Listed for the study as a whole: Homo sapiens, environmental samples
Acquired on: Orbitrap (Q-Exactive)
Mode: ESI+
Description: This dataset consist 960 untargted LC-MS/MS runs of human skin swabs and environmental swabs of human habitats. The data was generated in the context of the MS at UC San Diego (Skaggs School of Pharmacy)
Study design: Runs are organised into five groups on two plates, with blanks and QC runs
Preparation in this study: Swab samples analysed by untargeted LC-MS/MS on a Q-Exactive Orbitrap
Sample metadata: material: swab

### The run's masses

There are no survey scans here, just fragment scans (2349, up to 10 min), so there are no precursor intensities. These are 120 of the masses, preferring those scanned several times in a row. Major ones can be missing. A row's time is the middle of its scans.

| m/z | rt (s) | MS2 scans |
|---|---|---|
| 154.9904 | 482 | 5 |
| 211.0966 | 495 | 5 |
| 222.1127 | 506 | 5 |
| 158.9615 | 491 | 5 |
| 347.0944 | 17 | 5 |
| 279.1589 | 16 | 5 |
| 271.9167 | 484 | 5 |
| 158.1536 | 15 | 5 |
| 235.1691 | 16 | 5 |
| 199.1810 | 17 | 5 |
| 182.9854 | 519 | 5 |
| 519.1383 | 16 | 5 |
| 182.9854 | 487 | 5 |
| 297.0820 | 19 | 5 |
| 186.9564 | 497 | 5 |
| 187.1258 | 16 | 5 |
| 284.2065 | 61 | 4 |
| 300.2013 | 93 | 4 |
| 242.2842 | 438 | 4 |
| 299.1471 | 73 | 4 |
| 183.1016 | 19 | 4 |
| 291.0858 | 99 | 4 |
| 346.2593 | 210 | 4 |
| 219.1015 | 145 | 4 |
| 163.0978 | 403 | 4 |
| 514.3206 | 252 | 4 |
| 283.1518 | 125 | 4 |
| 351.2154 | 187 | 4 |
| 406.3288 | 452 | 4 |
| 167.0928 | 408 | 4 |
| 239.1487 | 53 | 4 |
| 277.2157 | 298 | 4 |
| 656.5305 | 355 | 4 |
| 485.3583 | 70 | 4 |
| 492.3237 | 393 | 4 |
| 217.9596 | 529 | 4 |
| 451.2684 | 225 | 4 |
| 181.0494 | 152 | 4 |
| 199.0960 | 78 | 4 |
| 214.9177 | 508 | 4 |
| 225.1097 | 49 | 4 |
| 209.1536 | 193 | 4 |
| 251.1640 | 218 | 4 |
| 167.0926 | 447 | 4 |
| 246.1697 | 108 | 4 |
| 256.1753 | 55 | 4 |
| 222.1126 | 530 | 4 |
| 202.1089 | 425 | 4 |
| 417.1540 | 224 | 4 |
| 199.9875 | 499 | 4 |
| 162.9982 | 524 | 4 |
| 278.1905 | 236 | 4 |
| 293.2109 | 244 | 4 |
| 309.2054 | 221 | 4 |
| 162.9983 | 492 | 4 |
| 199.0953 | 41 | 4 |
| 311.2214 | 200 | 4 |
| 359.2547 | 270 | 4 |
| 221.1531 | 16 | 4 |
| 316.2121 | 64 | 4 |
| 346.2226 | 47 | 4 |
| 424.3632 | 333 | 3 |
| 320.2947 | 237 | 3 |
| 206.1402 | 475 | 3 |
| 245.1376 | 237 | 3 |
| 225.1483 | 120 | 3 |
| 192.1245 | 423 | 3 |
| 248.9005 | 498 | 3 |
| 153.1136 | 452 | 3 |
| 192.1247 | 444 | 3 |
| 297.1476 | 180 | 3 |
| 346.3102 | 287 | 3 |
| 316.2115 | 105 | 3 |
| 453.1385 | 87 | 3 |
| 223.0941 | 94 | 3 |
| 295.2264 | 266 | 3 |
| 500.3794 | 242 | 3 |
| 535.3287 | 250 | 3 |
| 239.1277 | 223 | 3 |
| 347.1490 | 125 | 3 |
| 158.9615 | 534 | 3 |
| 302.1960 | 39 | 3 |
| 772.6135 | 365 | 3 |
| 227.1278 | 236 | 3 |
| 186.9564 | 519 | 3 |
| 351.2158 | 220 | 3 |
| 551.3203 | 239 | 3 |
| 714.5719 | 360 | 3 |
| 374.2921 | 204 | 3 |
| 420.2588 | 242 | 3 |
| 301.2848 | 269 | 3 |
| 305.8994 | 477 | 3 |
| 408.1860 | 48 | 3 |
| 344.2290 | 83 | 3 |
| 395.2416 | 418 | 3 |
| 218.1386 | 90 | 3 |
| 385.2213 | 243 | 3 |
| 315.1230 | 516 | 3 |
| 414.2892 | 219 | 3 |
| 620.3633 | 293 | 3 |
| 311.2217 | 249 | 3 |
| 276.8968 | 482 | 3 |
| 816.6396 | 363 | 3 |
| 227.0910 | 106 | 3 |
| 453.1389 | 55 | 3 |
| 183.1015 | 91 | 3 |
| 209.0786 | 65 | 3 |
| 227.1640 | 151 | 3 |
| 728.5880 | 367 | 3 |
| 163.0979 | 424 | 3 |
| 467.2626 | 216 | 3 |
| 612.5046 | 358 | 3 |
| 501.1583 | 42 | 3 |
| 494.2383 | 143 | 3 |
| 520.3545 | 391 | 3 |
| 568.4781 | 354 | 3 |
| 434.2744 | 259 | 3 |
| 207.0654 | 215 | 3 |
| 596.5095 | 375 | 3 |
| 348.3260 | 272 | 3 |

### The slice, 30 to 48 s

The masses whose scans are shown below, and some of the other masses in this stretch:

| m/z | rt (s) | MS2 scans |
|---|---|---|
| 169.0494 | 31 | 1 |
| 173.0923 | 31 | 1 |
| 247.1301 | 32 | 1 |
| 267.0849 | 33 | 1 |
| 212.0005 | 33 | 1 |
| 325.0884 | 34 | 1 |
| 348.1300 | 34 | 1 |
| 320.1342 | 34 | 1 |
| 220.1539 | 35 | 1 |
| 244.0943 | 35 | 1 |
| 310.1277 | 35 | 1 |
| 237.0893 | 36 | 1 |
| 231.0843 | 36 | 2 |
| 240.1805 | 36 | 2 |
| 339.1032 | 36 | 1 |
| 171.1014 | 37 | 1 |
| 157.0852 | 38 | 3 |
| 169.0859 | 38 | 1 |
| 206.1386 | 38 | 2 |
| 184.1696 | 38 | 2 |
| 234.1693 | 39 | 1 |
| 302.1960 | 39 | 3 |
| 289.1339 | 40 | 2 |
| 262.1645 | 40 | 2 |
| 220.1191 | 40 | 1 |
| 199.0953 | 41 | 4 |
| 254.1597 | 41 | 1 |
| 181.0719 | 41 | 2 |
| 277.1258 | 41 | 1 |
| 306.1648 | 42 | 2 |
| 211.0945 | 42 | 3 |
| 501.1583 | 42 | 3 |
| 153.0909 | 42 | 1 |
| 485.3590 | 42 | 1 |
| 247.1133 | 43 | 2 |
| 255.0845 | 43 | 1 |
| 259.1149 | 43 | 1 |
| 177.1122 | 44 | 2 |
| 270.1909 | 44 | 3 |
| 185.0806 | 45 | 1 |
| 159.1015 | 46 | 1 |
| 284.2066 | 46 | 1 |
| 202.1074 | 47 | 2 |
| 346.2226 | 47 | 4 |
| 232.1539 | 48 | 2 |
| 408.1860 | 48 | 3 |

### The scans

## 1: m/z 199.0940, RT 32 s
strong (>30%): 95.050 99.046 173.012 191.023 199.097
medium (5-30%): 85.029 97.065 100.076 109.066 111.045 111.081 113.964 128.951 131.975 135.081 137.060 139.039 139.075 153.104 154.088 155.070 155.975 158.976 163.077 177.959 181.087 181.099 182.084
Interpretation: Low-mass fragments fit 155.070 C8H11O3+, 139.039 C7H7O3+.

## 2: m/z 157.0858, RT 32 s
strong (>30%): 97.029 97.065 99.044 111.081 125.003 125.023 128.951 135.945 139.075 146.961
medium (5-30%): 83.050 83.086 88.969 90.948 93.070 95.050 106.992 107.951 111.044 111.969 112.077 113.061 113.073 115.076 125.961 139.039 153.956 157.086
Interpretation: Likely formula C8H12O3 ([M+H]+, ion C8H13O3+).

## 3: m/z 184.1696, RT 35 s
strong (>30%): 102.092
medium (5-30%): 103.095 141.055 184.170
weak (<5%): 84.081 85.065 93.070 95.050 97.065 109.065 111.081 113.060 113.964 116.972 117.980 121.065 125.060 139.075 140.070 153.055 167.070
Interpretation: Likely formula C11H21NO ([M+H]+, ion C11H22NO+). Confidence 0.75.
Peak formulas, by exact mass: 95.050: C6H7O+; 102.092: C5H12NO+ (loss of C6H10); 184.170: C11H22NO+ precursor

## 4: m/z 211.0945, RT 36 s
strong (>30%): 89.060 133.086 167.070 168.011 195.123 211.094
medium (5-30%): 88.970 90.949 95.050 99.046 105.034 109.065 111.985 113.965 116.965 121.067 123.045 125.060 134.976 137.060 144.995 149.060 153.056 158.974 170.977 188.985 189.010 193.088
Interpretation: Low-mass fragments fit 137.060 C8H9O2+, 89.060 C4H9O2+.

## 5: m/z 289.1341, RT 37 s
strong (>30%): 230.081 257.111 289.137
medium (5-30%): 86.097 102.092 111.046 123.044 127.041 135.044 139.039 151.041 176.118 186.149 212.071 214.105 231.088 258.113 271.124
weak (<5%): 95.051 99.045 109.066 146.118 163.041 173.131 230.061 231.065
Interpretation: Low-mass fragments fit 102.092 C5H12NO+, 86.097 C5H12N+.

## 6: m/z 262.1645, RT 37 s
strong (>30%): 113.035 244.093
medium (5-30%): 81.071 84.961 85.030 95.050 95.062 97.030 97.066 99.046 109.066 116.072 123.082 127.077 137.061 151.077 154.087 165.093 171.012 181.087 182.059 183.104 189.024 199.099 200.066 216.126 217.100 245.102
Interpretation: Ion formula C12H24NO5+; adduct and structure open. This scan alone may not settle the call. Much of the strong signal is not assigned to this ion.

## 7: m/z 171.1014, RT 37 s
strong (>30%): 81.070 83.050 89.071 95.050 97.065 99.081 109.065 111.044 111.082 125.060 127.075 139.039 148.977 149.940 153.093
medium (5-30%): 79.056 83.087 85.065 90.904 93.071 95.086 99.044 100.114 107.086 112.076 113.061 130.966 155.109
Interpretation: Likely formula C9H14O3 ([M+H]+, ion C9H15O3+).

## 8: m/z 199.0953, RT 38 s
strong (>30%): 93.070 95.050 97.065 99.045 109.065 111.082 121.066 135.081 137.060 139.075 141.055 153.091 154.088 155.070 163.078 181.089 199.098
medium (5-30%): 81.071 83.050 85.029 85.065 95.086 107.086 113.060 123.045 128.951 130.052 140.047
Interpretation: Tentative composition C10H15O4+. This scan alone may not settle the call. Confidence 0.74.
Peak formulas, by exact mass: 81.071: C6H9+; 83.050: C5H7O+; 85.029: C4H5O2+; 85.065: C5H9O+; 93.070: C7H9+; 95.050: C6H7O+; 95.086: C7H11+; 97.065: C6H9O+; 99.045: C5H7O2+; 107.086: C8H11+ (loss of C2H4O4); 109.065: C7H9O+ (loss of C3H6O3); 113.060: C6H9O2+ (loss of C4H6O2); 123.045: C7H7O2+ (loss of C3H8O2); 135.081: C9H11O+ (loss of CH2O2 + H2O); 137.060: C8H9O2+ (loss of C2H6O2); 139.075: C8H11O2+ (loss of C2H4O2); 140.047: C7H8O3+•; 141.055: C7H9O3+ (loss of C3H6O); 153.091: C9H13O2+ (loss of CH2O2); 155.070: C8H11O3+ (loss of C2H4O); 199.098: C10H15O4+ precursor

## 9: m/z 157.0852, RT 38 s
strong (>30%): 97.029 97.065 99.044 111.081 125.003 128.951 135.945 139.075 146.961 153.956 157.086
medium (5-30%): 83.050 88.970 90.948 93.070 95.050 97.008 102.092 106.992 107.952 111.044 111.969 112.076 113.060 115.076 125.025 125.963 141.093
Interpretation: Likely formula C8H12O3 ([M+H]+, ion C8H13O3+).

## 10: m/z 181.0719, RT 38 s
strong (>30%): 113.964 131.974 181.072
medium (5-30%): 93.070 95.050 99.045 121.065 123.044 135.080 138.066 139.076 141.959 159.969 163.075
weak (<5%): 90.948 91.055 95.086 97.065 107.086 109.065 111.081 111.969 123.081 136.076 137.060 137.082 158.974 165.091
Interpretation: Tentative composition C7H9N4O2+. Much of the strong signal is not assigned to this ion.

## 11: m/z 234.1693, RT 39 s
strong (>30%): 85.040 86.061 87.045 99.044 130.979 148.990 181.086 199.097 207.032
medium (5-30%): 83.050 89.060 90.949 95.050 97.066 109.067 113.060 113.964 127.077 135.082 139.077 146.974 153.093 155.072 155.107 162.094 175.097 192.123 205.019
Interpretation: Tentative composition C11H24NO4+. Much of the strong signal is not assigned to this ion.

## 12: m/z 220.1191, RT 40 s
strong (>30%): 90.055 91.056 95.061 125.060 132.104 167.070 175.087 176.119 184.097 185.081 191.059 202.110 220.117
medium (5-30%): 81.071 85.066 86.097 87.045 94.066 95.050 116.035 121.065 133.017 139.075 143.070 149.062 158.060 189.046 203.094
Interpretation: Ion formula C10H14N5O+; adduct and structure open. This scan alone may not settle the call.

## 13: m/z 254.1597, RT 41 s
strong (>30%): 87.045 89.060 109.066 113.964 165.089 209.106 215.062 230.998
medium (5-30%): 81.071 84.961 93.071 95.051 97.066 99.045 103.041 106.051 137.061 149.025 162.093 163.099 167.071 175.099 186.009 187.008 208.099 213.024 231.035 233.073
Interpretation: Ion formula C10H24NO6+; adduct and structure open. This scan alone may not settle the call. Much of the strong signal is not assigned to this ion.

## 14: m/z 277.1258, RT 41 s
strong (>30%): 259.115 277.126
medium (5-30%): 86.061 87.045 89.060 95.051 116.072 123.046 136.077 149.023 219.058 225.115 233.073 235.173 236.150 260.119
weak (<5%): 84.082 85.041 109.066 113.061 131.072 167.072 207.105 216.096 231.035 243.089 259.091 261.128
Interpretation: Neutral losses: H2O to 259.115. Low-mass fragments fit 89.060 C4H9O2+, 87.045 C4H7O2+, 86.061 C4H8NO+.

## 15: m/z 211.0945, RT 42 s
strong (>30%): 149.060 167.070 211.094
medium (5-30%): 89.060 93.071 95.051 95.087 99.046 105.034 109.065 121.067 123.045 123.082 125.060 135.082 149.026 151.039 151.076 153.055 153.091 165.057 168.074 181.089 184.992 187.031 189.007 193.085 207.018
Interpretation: Tentative composition C9H16NaO4+. This scan alone may not settle the call.

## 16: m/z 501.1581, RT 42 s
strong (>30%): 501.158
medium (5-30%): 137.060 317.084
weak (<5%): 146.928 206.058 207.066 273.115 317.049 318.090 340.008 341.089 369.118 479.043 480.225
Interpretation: [M+Na]+ of C20H30O13; a weak lead is COc1cc(OC)c(OC2OC(COC3OCC(O)(CO)C3O)C(O)C(O)C2O)c(OC)c1 or something close to it. Confidence 0.50. Likely class: Organooxygen compounds.
Peak formulas, by exact mass: 137.060: C8H9O2+; 206.058: C11H10O4+•; 207.066: C11H11O4+; 317.049: C10H14NaO10+; 317.084: C11H18NaO9+; 369.118: C17H21O9+; 501.158: C20H30NaO13+ precursor

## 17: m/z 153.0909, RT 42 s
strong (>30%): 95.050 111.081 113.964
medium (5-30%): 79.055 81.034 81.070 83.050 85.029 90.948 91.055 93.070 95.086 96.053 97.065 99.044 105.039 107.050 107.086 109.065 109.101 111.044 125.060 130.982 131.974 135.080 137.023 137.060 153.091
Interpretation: Appears at about the same time as scan 7, and together they fit one molecule, C9H14O3, as [M+H]+ there and [M+H-H2O]+ here. That would make the ion C9H13O2+.
Peak formulas, by exact mass: 79.055: C6H7+ (loss of C3H6O2); 81.034: C5H5O+ (loss of C4H8O); 81.070: C6H9+ (loss of C3H4O2); 83.050: C5H7O+ (loss of C4H6O); 85.029: C4H5O2+ (loss of C5H8); 91.055: C7H7+ (loss of C2H6O2); 93.070: C7H9+ (loss of C2H4O2); 95.050: C6H7O+ (loss of C3H6O); 95.086: C7H11+ (loss of C2H2O2); 97.065: C6H9O+ (loss of C3H4O); 99.044: C5H7O2+ (loss of C4H6); 107.050: C7H7O+ (loss of C2H6O); 107.086: C8H11+ (loss of CH2O2); 109.065: C7H9O+ (loss of C2H4O); 109.101: C8H13+ (loss of CO2); 111.044: C6H7O2+ (loss of C3H6); 111.081: C7H11O+ (loss of C2H2O); 125.060: C7H9O2+ (loss of C2H4); 135.080: C9H11O+ (loss of H2O); 137.060: C8H9O2+ (loss of CH4); 153.091: C9H13O2+ precursor

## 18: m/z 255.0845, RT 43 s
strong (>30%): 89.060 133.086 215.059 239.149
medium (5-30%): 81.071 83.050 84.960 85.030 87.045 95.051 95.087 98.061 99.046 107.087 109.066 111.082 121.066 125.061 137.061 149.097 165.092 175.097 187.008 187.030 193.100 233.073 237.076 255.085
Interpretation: Tentative composition C10H16NaO6+. Another ion of the same compound would help confirm this.

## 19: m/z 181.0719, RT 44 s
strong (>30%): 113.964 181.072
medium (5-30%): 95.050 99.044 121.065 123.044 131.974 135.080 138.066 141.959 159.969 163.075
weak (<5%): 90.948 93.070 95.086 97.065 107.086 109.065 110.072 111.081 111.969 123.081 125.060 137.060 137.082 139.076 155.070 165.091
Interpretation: Tentative composition C7H9N4O2+.

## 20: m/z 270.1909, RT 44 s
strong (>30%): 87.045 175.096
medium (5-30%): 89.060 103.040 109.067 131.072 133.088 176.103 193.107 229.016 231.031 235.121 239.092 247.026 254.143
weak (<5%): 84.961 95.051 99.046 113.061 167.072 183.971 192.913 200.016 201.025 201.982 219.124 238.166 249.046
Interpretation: Likely formula C11H24O6 ([M+NH4]+, ion C11H28NO6+). This scan alone may not settle the call. Confidence 0.74.
Peak formulas, by exact mass: 87.045: C4H7O2+; 89.060: C4H9O2+; 175.096: C8H15O4+; 193.107: C8H17O5+

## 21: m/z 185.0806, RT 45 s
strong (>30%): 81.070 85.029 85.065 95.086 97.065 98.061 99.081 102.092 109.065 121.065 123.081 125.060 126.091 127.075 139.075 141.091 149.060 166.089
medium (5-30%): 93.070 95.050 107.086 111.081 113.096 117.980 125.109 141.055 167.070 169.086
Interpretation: Likely formula C9H12O4 ([M+H]+, ion C9H13O4+). Confidence 0.80.
Ranked candidates for C9H12O4 [M+H]+: Vanylglycol, COc1cc(C(O)CO)ccc1O (16%); other (84%)
Peak formulas, by exact mass: 81.070: C6H9+; 85.029: C4H5O2+; 85.065: C5H9O+; 93.070: C7H9+ (loss of C2H4O4); 95.050: C6H7O+ (loss of C3H6O3); 95.086: C7H11+ (loss of C2H2O4); 97.065: C6H9O+ (loss of C3H4O3); 99.081: C6H11O+ (loss of C3H2O3); 107.086: C8H11+ (loss of CH2O4); 109.065: C7H9O+ (loss of C2H4O3); 111.081: C7H11O+ (loss of C2H2O3); 113.096: C7H13O+ (loss of C2O3); 121.065: C8H9O+ (loss of CH2O2 + H2O); 123.081: C8H11O+ (loss of CH2O3); 125.060: C7H9O2+ (loss of C2H4O2); 127.075: C7H11O2+ (loss of C2H2O2); 139.075: C8H11O2+ (loss of CH2O2); 141.055: C7H9O3+ (loss of C2H4O); 141.091: C8H13O2+ (loss of CO2); 149.060: C9H9O2+ (loss of 2 H2O); 167.070: C9H11O3+ (loss of H2O)

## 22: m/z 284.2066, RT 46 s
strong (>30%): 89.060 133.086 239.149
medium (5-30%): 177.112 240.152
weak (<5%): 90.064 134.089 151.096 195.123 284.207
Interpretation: Tentatively 3,6,9,12,15-Pentaoxaheptadecan-1-ol, CCOCCOCCOCCOCCOCCO (C12H26O6, [M+NH4]+). Confidence 0.55. Likely class: Organooxygen compounds.
Ranked candidates for C12H26O6 [M+NH4]+: 3,6,9,12,15-Pentaoxaheptadecan-1-ol, CCOCCOCCOCCOCCOCCO (55%); other (45%)
Peak formulas, by exact mass: 89.060: C4H9O2+; 151.096: C6H15O4+; 239.149: C10H23O6+ (loss of C2H7N); 284.207: C12H30NO6+ precursor

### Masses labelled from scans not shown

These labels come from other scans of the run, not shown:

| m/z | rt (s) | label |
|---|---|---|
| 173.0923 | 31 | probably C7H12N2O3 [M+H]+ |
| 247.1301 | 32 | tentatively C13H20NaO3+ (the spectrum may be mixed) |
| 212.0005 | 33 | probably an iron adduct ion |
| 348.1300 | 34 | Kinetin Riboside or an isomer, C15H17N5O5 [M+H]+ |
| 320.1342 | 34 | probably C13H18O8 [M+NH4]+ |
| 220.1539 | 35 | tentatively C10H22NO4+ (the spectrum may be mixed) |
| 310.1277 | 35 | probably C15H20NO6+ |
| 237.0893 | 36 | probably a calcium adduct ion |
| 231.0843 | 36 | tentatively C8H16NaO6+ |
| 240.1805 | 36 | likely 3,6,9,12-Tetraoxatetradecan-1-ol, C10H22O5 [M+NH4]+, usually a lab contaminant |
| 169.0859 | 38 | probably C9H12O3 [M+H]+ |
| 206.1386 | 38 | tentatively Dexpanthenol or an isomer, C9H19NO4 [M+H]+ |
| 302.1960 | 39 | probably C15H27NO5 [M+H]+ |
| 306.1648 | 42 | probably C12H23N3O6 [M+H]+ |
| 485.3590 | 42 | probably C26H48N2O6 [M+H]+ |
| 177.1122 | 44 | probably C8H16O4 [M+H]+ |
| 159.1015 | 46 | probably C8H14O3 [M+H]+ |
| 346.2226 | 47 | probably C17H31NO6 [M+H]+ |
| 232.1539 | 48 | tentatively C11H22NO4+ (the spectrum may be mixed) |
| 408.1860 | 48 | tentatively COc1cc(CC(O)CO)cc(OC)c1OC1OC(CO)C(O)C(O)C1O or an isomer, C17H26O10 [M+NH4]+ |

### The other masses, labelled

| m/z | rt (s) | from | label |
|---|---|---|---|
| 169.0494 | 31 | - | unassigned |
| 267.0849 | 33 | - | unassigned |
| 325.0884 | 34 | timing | probably [M+Na]+ of the molecule that gives 320.1342 (C13H18O8) |
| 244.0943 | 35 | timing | probably [M+K]+ of the molecule that gives 206.1386 (tentatively Dexpanthenol or an isomer) |
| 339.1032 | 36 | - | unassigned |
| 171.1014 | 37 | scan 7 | probably C9H14O3 [M+H]+ |
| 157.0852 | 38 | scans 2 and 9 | probably C8H12O3 [M+H]+ |
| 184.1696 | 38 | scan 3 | probably C11H21NO [M+H]+ |
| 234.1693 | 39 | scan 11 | tentatively C11H24NO4+ (the spectrum may be mixed) |
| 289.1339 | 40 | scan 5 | unassigned |
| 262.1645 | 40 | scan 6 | probably C12H24NO5+ (the spectrum may be mixed) |
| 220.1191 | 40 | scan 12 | probably C10H14N5O+ |
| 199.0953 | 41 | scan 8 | tentatively C10H15O4+ |
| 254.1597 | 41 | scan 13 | probably C10H24NO6+ (the spectrum may be mixed) |
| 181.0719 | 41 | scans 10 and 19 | tentatively C7H9N4O2+ (the spectrum may be mixed) |
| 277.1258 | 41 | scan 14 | unassigned |
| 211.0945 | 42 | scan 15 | tentatively C9H16NaO4+ |
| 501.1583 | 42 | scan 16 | tentatively COc1cc(OC)c(OC2OC(COC3OCC(O)(CO)C3O)C(O)C(O)C2O)c(OC)c1 or an isomer, C20H30O13 [M+Na]+ |
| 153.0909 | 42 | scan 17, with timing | probably [M+H-H2O]+ of the molecule that gives 171.1014 (C9H14O3) |
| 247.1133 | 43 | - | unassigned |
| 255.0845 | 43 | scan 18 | tentatively C10H16NaO6+ |
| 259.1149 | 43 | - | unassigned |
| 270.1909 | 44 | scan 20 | probably C11H24O6 [M+NH4]+ |
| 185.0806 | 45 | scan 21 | probably C9H12O4 [M+H]+ |
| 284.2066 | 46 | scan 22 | tentatively 3,6,9,12,15-Pentaoxaheptadecan-1-ol, C12H26O6 [M+NH4]+, usually a lab contaminant |
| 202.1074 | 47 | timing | probably [M+NH4]+ of the molecule that gives 185.0806 (C9H12O4) |

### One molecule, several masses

- At 34 s, 2 masses probably come from one molecule, C13H18O8: 320.1342 [M+NH4]+ and 325.0884 [M+Na]+.
- At 37 s, 2 masses probably come from one molecule, C9H14O3: 171.1014 [M+H]+ and 153.0909 [M+H-H2O]+.
- At 38 s, 2 masses probably come from one molecule, tentatively Dexpanthenol or an isomer (C9H19NO4): 206.1386 [M+H]+ and 244.0943 [M+K]+.
- At 45 s, 2 masses probably come from one molecule, C9H12O4: 185.0806 [M+H]+ and 202.1074 [M+NH4]+.